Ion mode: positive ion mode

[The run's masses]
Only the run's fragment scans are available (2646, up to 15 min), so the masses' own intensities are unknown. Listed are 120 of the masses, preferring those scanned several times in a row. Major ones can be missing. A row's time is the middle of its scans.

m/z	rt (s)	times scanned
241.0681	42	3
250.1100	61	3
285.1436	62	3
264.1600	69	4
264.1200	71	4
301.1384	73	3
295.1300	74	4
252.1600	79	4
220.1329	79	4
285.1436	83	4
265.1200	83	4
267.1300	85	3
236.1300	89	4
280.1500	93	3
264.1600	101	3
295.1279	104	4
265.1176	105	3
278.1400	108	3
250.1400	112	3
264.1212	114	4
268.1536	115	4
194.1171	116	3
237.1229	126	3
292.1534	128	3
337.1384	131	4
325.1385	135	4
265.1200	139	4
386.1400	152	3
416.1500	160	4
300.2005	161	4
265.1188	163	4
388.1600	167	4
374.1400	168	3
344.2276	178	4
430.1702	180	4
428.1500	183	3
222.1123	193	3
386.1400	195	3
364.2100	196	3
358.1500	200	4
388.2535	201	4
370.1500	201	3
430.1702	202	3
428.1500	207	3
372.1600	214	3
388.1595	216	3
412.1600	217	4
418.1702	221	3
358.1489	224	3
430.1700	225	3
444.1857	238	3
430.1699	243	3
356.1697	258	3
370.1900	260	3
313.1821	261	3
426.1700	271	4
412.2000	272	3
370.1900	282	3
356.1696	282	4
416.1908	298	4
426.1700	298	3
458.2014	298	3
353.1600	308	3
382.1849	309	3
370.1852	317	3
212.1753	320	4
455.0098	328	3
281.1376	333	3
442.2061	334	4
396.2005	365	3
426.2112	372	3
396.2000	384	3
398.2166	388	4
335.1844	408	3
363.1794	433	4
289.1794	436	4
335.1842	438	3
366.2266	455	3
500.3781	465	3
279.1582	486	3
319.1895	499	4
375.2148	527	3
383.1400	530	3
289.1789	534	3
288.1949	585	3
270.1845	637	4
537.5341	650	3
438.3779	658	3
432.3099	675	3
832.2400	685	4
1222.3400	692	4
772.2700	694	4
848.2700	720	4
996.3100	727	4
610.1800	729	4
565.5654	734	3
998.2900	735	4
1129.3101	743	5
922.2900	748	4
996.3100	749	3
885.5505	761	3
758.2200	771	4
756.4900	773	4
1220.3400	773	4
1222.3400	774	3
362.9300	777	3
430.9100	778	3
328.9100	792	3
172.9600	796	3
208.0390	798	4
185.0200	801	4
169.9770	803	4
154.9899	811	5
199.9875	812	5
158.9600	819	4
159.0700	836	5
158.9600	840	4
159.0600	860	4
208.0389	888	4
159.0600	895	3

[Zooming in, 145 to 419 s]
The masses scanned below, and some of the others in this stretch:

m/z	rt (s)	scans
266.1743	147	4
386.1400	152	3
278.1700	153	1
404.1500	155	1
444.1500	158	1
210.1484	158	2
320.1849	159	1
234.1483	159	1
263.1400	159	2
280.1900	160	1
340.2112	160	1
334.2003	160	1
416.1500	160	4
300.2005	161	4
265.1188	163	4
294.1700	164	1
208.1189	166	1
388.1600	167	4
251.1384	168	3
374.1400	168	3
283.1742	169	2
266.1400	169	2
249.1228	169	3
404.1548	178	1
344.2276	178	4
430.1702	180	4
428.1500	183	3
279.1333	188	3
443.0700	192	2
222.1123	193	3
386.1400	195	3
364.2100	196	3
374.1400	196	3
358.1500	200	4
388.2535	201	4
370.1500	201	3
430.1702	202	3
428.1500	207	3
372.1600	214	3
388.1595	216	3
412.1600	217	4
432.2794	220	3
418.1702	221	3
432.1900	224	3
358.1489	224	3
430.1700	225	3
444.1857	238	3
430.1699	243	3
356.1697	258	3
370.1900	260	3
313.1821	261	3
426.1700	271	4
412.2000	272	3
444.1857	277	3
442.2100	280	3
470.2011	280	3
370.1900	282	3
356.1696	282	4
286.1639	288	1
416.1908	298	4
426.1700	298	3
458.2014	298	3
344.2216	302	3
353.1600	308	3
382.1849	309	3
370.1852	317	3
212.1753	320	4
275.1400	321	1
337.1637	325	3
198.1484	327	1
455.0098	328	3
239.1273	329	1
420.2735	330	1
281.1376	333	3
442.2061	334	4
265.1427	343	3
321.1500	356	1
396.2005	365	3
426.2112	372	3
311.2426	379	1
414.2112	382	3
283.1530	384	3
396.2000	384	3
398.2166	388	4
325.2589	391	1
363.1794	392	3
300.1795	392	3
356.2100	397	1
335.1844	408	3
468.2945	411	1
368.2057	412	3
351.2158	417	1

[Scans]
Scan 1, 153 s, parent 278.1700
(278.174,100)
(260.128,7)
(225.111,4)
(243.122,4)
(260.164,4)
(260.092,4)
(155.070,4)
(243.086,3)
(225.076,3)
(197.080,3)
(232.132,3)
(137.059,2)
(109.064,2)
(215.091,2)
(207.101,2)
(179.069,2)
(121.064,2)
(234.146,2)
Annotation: No confident formula. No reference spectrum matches.

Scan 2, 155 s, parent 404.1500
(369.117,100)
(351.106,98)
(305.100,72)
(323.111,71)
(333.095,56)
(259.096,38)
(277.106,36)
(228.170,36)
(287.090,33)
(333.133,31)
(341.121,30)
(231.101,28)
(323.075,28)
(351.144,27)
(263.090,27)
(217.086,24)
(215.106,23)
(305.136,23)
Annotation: Reads as metal adduct ion. (p = 0.74)

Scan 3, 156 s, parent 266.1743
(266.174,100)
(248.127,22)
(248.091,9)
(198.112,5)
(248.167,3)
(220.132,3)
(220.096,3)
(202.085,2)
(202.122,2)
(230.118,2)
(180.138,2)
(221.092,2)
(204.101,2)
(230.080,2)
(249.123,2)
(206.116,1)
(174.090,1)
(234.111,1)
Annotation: Composition C15H24NO3+; not identified further. A better scan would help confirm this.

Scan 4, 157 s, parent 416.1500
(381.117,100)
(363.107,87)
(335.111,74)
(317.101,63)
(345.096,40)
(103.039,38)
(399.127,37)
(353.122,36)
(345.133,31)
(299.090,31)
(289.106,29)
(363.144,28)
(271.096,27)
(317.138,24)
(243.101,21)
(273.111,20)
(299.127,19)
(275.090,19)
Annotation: Fragments with one fitting formula: 103.039 C4H7O3+. No confident formula. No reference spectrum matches.

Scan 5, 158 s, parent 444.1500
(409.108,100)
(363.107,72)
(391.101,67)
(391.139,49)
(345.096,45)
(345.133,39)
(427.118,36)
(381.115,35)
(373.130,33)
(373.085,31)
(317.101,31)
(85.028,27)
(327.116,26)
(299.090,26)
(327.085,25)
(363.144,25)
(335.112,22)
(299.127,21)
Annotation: Composition C19H26NO11+; not identified further. (p = 1.00).
Peak formulas, by exact mass: m/z 391.101 C19H19O9+ (loss of 2 H2O + NH3) | m/z 363.107 C18H19O8+ | m/z 345.096 C18H17O7+ | m/z 335.112 C17H19O7+ (loss of C2H7NO4) | m/z 327.085 C18H15O6+ | m/z 317.101 C17H17O6+ | m/z 299.127 C18H19O4+ | m/z 299.090 C17H15O5+ | m/z 85.028 C4H5O2+

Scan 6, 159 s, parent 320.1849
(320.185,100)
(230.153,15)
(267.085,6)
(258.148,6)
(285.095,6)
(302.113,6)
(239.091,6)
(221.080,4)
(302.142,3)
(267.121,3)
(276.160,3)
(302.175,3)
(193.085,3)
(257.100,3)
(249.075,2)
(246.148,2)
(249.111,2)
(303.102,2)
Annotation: Best ion formula, uncertain: C18H26NO4+. (p = 0.76).
Peak formulas, by exact mass: m/z 320.185 precursor | m/z 302.175 C18H24NO3+ (loss of H2O) | m/z 276.160 C16H22NO3+ (loss of C2H4O) | m/z 258.148 C16H20NO2+ (loss of C2H6O2) | m/z 249.111 C14H17O4+ (loss of C4H9N) | m/z 246.148 C15H20NO2+ (loss of C3H6O2) | m/z 230.153 C15H20NO+ (loss of C3H6O3) | m/z 221.080 C12H13O4+ (loss of C6H13N) | m/z 193.085 C11H13O3+ (loss of C7H13NO)

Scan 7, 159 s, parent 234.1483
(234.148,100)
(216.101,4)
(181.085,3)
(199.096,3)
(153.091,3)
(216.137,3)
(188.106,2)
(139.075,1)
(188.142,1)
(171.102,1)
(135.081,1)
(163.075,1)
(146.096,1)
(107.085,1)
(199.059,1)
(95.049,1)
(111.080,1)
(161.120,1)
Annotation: Best ion formula, uncertain: C14H20NO2+. (p = 0.89).
Peak formulas, by exact mass: m/z 234.148 precursor | m/z 216.137 C14H18NO+ (loss of H2O) | m/z 188.142 C13H18N+ (loss of CH2O2) | m/z 188.106 C12H14NO+ (loss of C2H6O) | m/z 163.075 C10H11O2+ (loss of C4H9N) | m/z 161.120 C11H15N+• | m/z 153.091 C9H13O2+ (loss of C5H7N) | m/z 146.096 C10H12N+ (loss of C4H8O2) | m/z 139.075 C8H11O2+ (loss of C6H9N) | m/z 135.081 C9H11O+ (loss of C5H9NO) | m/z 111.080 C7H11O+ (loss of C7H9NO) | m/z 107.085 C8H11+ (loss of C6H9NO2) | m/z 95.049 C6H7O+ (loss of C8H13NO)

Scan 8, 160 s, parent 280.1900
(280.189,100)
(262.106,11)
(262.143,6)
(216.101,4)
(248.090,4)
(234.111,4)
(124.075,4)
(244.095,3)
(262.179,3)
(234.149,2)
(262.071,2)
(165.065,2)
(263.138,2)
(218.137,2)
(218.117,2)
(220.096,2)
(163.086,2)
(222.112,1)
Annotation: Best ion formula, uncertain: C16H26NO3+. The call may need more than this one scan.

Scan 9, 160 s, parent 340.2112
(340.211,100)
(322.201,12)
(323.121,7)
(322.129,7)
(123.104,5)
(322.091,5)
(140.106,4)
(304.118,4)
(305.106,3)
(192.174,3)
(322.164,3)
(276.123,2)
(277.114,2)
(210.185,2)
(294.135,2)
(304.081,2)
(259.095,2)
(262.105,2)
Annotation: Best ion formula, uncertain: C18H30NO5+.

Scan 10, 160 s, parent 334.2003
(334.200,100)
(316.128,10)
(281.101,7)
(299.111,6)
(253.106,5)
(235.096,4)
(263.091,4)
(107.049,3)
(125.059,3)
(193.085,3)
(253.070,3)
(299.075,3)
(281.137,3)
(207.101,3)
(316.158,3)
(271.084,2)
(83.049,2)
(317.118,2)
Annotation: Fragments with one fitting formula: 125.059 C7H9O2+, 107.049 C7H7O+, 83.049 C5H7O+. No confident formula. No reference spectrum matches.

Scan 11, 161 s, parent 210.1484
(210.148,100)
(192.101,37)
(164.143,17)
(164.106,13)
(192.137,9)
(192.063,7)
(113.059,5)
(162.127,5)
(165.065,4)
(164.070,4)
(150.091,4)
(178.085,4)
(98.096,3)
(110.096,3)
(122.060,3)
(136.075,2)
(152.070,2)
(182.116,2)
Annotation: Likely formula C12H19NO2 ([M+H]+, ion C12H20NO2+).

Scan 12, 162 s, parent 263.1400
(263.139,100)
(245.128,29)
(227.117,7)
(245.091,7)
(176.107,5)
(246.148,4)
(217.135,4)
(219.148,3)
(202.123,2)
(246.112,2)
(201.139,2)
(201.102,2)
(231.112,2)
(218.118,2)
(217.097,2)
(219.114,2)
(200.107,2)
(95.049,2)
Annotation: Mass differences fit CH2O2 to 217.135. Fragments with one fitting formula: 95.049 C6H7O+. No confident formula. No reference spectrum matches.

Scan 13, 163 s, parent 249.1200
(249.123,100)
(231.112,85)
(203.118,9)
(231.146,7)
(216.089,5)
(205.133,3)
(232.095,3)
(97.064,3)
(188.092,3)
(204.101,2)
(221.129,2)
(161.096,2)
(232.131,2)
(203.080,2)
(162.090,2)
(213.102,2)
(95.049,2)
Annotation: Likely formula C13H16N2O3 ([M+H]+, ion C13H17N2O3+). (p = 0.74).
Peak formulas, by exact mass: m/z 249.123 precursor | m/z 231.112 C13H15N2O2+ (loss of H2O)

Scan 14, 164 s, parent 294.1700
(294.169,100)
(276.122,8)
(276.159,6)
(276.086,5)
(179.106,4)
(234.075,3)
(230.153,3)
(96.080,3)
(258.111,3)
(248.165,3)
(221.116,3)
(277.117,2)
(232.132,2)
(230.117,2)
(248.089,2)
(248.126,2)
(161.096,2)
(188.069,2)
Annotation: Composition C16H24NO4+; not identified further. (p = 0.99).
Peak formulas, by exact mass: m/z 294.169 precursor | m/z 276.159 C16H22NO3+ (loss of H2O) | m/z 248.165 C15H22NO2+ (loss of CH2O2) | m/z 232.132 C14H18NO2+ (loss of C2H6O2) | m/z 230.153 C15H20NO+ (loss of CH2O2 + H2O) | m/z 230.117 C14H16NO2+ | m/z 221.116 C13H17O3+ (loss of C3H7NO) | m/z 179.106 C11H15O2+ (loss of C5H9NO2) | m/z 161.096 C11H13O+ (loss of C5H11NO3) | m/z 96.080 C6H10N+ (loss of C10H14O4)

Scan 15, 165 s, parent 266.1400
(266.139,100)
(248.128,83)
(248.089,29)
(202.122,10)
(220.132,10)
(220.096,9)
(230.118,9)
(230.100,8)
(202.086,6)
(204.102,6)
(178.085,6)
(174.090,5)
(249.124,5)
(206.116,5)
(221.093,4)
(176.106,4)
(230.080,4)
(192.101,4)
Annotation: Probably not a sample metabolite as such: calcium adduct ion, CaC11H25NO2Na+. (p = 0.70)

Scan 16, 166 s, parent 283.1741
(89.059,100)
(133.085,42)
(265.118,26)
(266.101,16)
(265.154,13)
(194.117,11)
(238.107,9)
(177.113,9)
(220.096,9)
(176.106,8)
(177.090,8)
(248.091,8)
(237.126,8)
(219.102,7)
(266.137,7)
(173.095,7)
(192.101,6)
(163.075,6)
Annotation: Fragments with one fitting formula: 89.059 C4H9O2+. No confident formula. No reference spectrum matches.

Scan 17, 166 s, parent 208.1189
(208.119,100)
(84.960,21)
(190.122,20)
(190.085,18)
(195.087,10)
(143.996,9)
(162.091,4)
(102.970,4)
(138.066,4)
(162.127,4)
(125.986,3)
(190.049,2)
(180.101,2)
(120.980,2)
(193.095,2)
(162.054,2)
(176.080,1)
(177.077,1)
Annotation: Best ion formula, uncertain: C9H14N5O+. The call may need more than this one scan.

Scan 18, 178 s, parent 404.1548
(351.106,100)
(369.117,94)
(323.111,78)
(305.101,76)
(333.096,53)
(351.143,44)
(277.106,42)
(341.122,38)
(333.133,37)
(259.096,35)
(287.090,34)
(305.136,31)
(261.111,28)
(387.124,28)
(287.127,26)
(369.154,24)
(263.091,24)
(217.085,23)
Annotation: Mass differences fit H2O + NH3 to 369.117. Tentative formulas, best first: C17H26NO10+ 0.62. Top candidate: [M+NH4]+ of C17H22O10. Under C17H26NO10+: fragments: 369.117 C17H21O9+, 351.106 C17H19O8+, 341.122 C16H21O8+, 333.096 C17H17O7+, 323.111 C16H19O7+, 305.101 C16H17O6+, 287.090 C16H15O5+, 277.106 C15H17O5+, 263.091 C14H15O5+, 261.111 C15H17O4+, 259.096 C15H15O4+, 217.085 C13H13O3+. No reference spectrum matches.

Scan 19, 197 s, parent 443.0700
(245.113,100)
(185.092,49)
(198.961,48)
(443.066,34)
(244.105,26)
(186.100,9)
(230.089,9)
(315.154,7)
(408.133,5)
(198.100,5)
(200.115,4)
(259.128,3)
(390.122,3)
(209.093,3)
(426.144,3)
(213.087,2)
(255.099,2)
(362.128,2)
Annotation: Tentative formulas, best first: C16H24KN2O6S2+ 0.12. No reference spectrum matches.

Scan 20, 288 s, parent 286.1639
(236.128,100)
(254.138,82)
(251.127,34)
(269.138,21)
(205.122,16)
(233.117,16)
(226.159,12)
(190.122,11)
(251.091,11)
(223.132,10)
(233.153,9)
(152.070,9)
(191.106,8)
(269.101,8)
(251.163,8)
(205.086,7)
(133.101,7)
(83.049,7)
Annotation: Best ion formula, uncertain: C14H24NO5+. (p = 0.81).
Peak formulas, by exact mass: m/z 269.138 C14H21O5+ (loss of NH3) | m/z 254.138 C13H20NO4+ (loss of CH4O) | m/z 251.127 C14H19O4+ (loss of H2O + NH3) | m/z 236.128 C13H18NO3+ | m/z 233.117 C14H17O3+ (loss of 2 H2O + NH3) | m/z 223.132 C13H19O3+ (loss of CH5NO2) | m/z 205.122 C13H17O2+ | m/z 205.086 C12H13O3+ | m/z 191.106 C12H15O2+ | m/z 190.122 C12H16NO+ | m/z 152.070 C8H10NO2+ (loss of C6H14O3) | m/z 83.049 C5H7O+

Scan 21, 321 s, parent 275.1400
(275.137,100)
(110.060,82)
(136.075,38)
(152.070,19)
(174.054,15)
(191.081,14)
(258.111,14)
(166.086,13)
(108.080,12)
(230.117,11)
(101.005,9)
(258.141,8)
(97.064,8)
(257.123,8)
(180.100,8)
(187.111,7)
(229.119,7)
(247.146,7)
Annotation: Fragments with one fitting formula: 152.070 C8H10NO2+, 136.075 C8H10NO+, 110.060 C6H8NO+, 108.080 C7H10N+, 97.064 C6H9O+. No confident formula. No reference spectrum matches.

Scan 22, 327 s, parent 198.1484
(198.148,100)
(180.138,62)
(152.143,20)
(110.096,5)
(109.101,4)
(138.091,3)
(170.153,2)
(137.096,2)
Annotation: Composition C11H20NO2+; not identified further. (p = 1.00).
Peak formulas, by exact mass: m/z 198.148 precursor | m/z 180.138 C11H18NO+ (loss of H2O) | m/z 152.143 C10H18N+ (loss of CH2O2) | m/z 138.091 C8H12NO+ (loss of C3H8O) | m/z 110.096 C7H12N+ (loss of C4H8O2) | m/z 109.101 C8H13+ (loss of C3H7NO2)

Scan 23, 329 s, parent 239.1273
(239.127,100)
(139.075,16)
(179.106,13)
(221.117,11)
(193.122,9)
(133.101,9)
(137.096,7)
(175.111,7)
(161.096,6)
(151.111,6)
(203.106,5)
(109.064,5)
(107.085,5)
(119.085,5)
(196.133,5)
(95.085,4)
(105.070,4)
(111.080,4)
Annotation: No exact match. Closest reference: artemisinin, CC1CCC2C(C)C(=O)OC3OC4(C)CCC1C32OO4 ([M+H-H2O]+ 265.1434), shifted by -26.0157 (-C2H2). 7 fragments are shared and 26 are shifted. Ion formula C13H19O4+. The formula is firmer than the structure.
Peak formulas, by exact mass: m/z 239.127 precursor | m/z 221.117 C13H17O3+ (loss of H2O) | m/z 203.106 C13H15O2+ (loss of 2 H2O) | m/z 193.122 C12H17O2+ (loss of CH2O2) | m/z 179.106 C11H15O2+ (loss of C2H4O2) | m/z 175.111 C12H15O+ (loss of CH2O2 + H2O) | m/z 161.096 C11H13O+ (loss of C2H6O3) | m/z 151.111 C10H15O+ (loss of C3H4O3) | m/z 139.075 C8H11O2+ (loss of C5H8O2) | m/z 137.096 C9H13O+ (loss of C4H6O3) | m/z 119.085 C9H11+ (loss of C4H8O4) | m/z 109.064 C7H9O+ (loss of C6H10O3) | m/z 107.085 C8H11+ (loss of C5H8O4) | m/z 105.070 C8H9+ (loss of C5H10O4) | m/z 95.085 C7H11+ (loss of C6H8O4)

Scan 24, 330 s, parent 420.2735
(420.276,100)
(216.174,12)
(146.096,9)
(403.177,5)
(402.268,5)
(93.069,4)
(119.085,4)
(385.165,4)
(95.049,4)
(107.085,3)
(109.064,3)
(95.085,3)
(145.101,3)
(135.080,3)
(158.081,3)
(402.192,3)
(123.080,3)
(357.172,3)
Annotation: Composition C24H38NO5+; not identified further. (p = 0.92).
Peak formulas, by exact mass: m/z 420.276 precursor | m/z 216.174 C15H22N+ | m/z 158.081 C7H12NO3+ | m/z 146.096 C10H12N+ | m/z 135.080 C9H11O+ | m/z 123.080 C8H11O+ | m/z 119.085 C9H11+ | m/z 109.064 C7H9O+ | m/z 107.085 C8H11+ | m/z 95.085 C7H11+ | m/z 95.049 C6H7O+ | m/z 93.069 C7H9+

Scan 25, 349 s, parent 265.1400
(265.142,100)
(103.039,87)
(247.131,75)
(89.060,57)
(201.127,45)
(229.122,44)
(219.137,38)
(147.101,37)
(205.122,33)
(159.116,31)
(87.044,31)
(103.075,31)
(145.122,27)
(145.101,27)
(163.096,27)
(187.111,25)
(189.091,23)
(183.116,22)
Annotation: Best ion formula, uncertain: C15H21O4+. (p = 0.79).
Peak formulas, by exact mass: m/z 265.142 precursor | m/z 247.131 C15H19O3+ (loss of H2O) | m/z 229.122 C15H17O2+ (loss of 2 H2O) | m/z 219.137 C14H19O2+ (loss of CH2O2) | m/z 205.122 C13H17O2+ (loss of C2H4O2) | m/z 201.127 C14H17O+ (loss of CH2O2 + H2O) | m/z 189.091 C12H13O2+ (loss of C3H8O2) | m/z 187.111 C13H15O+ (loss of C2H6O3) | m/z 183.116 C14H15+ | m/z 163.096 C7H15O4+ (loss of C8H6) | m/z 159.116 C12H15+ (loss of C3H6O4) | m/z 147.101 C7H15O3+ (loss of C8H6O) | m/z 145.122 C8H17O2+ (loss of C7H4O2) | m/z 103.075 C5H11O2+ (loss of C10H10O2) | m/z 103.039 C4H7O3+ (loss of C11H14O) | m/z 87.044 C4H7O2+ (loss of C11H14O2)

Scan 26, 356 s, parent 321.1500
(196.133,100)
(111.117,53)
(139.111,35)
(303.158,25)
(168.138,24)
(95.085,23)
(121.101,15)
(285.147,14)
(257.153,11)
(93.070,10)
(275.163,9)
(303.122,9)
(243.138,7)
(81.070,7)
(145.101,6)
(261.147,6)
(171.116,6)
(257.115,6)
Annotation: Fragments with one fitting formula: 171.116 C13H15+, 139.111 C9H15O+, 111.117 C8H15+, 95.085 C7H11+, 93.070 C7H9+, 81.070 C6H9+. No confident formula. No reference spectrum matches.

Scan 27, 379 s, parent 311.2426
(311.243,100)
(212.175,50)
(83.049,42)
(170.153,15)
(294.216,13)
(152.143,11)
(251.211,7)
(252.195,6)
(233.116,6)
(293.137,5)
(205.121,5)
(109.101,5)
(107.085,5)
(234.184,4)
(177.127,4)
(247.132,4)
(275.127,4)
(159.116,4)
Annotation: Likely formula C16H30N4O2 ([M+H]+, ion C16H31N4O2+). (p = 0.75).
Peak formulas, by exact mass: m/z 311.243 precursor | m/z 294.216 C16H28N3O2+ (loss of NH3) | m/z 252.195 C15H26NO2+ (loss of CH5N3) | m/z 251.211 C15H27N2O+ (loss of CH4N2O) | m/z 234.184 C15H24NO+ (loss of CH7N3O) | m/z 212.175 C11H22N3O+ (loss of C5H9NO) | m/z 177.127 C12H17O+ (loss of C4H14N4O) | m/z 170.153 C10H20NO+ (loss of C6H11N3O) | m/z 159.116 C12H15+ | m/z 152.143 C10H18N+ (loss of C6H13N3O2) | m/z 109.101 C8H13+ | m/z 107.085 C8H11+ | m/z 83.049 C5H7O+

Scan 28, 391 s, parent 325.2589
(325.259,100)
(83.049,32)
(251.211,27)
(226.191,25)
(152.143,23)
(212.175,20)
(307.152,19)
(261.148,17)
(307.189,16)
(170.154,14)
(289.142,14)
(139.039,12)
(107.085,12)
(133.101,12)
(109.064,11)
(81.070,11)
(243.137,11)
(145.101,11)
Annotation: Best ion formula, uncertain: C17H33N4O2+. (p = 0.67).
Peak formulas, by exact mass: m/z 325.259 precursor | m/z 251.211 C15H27N2O+ (loss of C2H6N2O) | m/z 226.191 C12H24N3O+ (loss of C5H9NO) | m/z 212.175 C11H22N3O+ (loss of C6H11NO) | m/z 170.154 C10H20NO+ (loss of C7H13N3O) | m/z 152.143 C10H18N+ (loss of C7H15N3O2) | m/z 109.064 C7H9O+ | m/z 107.085 C8H11+ | m/z 83.049 C5H7O+ | m/z 81.070 C6H9+

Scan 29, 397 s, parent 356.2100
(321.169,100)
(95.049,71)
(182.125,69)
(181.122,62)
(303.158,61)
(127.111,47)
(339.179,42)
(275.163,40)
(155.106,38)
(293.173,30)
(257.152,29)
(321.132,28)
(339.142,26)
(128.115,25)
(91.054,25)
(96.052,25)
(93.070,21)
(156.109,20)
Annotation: Fragments with one fitting formula: 155.106 C9H15O2+, 127.111 C8H15O+, 95.049 C6H7O+, 93.070 C7H9+, 91.054 C7H7+. No confident formula. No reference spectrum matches.

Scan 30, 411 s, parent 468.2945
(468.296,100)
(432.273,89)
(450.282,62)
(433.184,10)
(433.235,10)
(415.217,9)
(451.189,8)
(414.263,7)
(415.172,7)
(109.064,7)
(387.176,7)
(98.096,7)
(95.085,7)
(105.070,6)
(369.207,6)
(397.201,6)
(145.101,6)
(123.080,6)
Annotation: Likely formula C25H41NO7 ([M+H]+, ion C25H42NO7+).

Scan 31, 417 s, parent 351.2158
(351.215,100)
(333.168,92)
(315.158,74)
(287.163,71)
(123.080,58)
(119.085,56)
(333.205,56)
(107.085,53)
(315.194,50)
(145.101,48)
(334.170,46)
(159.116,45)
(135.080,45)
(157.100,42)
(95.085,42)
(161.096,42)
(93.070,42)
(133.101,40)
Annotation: Composition C20H31O5+; not identified further. (p = 1.00).
Peak formulas, by exact mass: m/z 351.215 precursor | m/z 333.205 C20H29O4+ (loss of H2O) | m/z 315.194 C20H27O3+ (loss of 2 H2O) | m/z 287.163 C18H23O3+ | m/z 161.096 C11H13O+ (loss of C9H18O4) | m/z 159.116 C12H15+ (loss of C8H16O5) | m/z 157.100 C12H13+ (loss of C8H18O5) | m/z 135.080 C9H11O+ | m/z 123.080 C8H11O+ | m/z 119.085 C9H11+ | m/z 107.085 C8H11+ | m/z 95.085 C7H11+ | m/z 93.070 C7H9+

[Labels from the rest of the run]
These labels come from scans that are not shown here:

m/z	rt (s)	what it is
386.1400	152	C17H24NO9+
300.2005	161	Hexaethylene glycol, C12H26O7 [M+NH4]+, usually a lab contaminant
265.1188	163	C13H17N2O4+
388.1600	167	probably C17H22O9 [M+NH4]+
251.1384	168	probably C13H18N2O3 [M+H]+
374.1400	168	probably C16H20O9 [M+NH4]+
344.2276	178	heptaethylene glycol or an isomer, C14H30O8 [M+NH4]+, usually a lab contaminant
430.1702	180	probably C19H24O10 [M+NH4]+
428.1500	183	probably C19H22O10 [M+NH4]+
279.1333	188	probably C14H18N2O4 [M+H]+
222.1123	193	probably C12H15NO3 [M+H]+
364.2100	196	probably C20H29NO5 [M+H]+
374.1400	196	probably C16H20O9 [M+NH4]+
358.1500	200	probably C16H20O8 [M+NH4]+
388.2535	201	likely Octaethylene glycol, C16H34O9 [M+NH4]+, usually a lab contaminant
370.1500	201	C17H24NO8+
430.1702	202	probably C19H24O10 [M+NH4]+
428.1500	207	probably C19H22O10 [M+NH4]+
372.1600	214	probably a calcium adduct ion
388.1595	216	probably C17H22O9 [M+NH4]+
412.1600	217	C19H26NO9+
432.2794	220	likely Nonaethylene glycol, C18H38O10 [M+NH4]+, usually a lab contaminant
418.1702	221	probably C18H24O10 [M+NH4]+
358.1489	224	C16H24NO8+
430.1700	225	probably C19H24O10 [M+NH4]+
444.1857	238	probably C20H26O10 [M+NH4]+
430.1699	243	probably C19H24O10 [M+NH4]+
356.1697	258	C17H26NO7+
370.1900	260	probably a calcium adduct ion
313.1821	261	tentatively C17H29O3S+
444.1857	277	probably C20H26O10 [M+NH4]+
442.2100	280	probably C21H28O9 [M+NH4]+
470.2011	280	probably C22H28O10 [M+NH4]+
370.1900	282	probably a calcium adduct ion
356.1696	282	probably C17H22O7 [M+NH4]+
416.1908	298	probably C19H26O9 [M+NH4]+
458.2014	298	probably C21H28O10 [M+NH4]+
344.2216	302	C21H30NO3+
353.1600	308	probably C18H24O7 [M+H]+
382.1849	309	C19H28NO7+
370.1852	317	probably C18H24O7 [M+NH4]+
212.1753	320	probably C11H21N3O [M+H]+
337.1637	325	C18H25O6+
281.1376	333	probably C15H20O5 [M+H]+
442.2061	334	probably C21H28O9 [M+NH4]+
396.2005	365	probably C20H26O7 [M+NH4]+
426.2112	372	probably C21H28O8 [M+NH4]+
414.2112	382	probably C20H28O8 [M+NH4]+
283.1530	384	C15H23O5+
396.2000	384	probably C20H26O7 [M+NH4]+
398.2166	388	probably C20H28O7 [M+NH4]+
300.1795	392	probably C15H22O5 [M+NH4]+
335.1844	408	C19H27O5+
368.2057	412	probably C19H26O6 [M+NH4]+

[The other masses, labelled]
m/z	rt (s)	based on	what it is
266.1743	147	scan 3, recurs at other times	probably C15H24NO3+ (perhaps background, or a peak's tail)
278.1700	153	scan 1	unknown
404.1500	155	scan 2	probably a metal adduct ion
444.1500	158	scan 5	C19H26NO11+
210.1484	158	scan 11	probably C12H19NO2 [M+H]+
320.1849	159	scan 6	tentatively C18H26NO4+
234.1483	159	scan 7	tentatively C14H20NO2+
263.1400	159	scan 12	unknown
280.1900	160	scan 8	tentatively C16H26NO3+
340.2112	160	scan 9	tentatively C18H30NO5+
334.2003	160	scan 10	unknown
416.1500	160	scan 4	unknown
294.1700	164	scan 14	C16H24NO4+
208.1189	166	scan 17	tentatively C9H14N5O+
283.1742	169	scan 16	unknown
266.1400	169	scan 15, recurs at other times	probably a calcium adduct ion (perhaps background, or a peak's tail)
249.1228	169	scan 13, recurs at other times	probably C13H16N2O3 [M+H]+ (perhaps background, or a peak's tail)
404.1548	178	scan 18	unknown
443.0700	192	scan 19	unknown
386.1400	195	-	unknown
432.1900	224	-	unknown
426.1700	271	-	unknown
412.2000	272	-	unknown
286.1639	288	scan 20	tentatively C14H24NO5+
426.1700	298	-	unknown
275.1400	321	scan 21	unknown
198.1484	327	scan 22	C11H20NO2+
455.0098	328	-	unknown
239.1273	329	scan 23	C13H19O4+
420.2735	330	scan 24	C24H38NO5+
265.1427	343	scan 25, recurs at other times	tentatively C15H21O4+ (perhaps background, or a peak's tail)
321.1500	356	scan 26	unknown
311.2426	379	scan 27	probably C16H30N4O2 [M+H]+
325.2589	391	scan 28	tentatively C17H33N4O2+
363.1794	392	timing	probably [M+H-H2O]+ of the molecule that gives 398.2166 (C20H28O7)
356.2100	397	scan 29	unknown
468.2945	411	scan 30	probably C25H41NO7 [M+H]+
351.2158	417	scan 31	C20H31O5+

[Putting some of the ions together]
- At 388 s, 2 masses probably come from one molecule, C20H28O7: 398.2166 [M+NH4]+ and 363.1794 [M+H-H2O]+.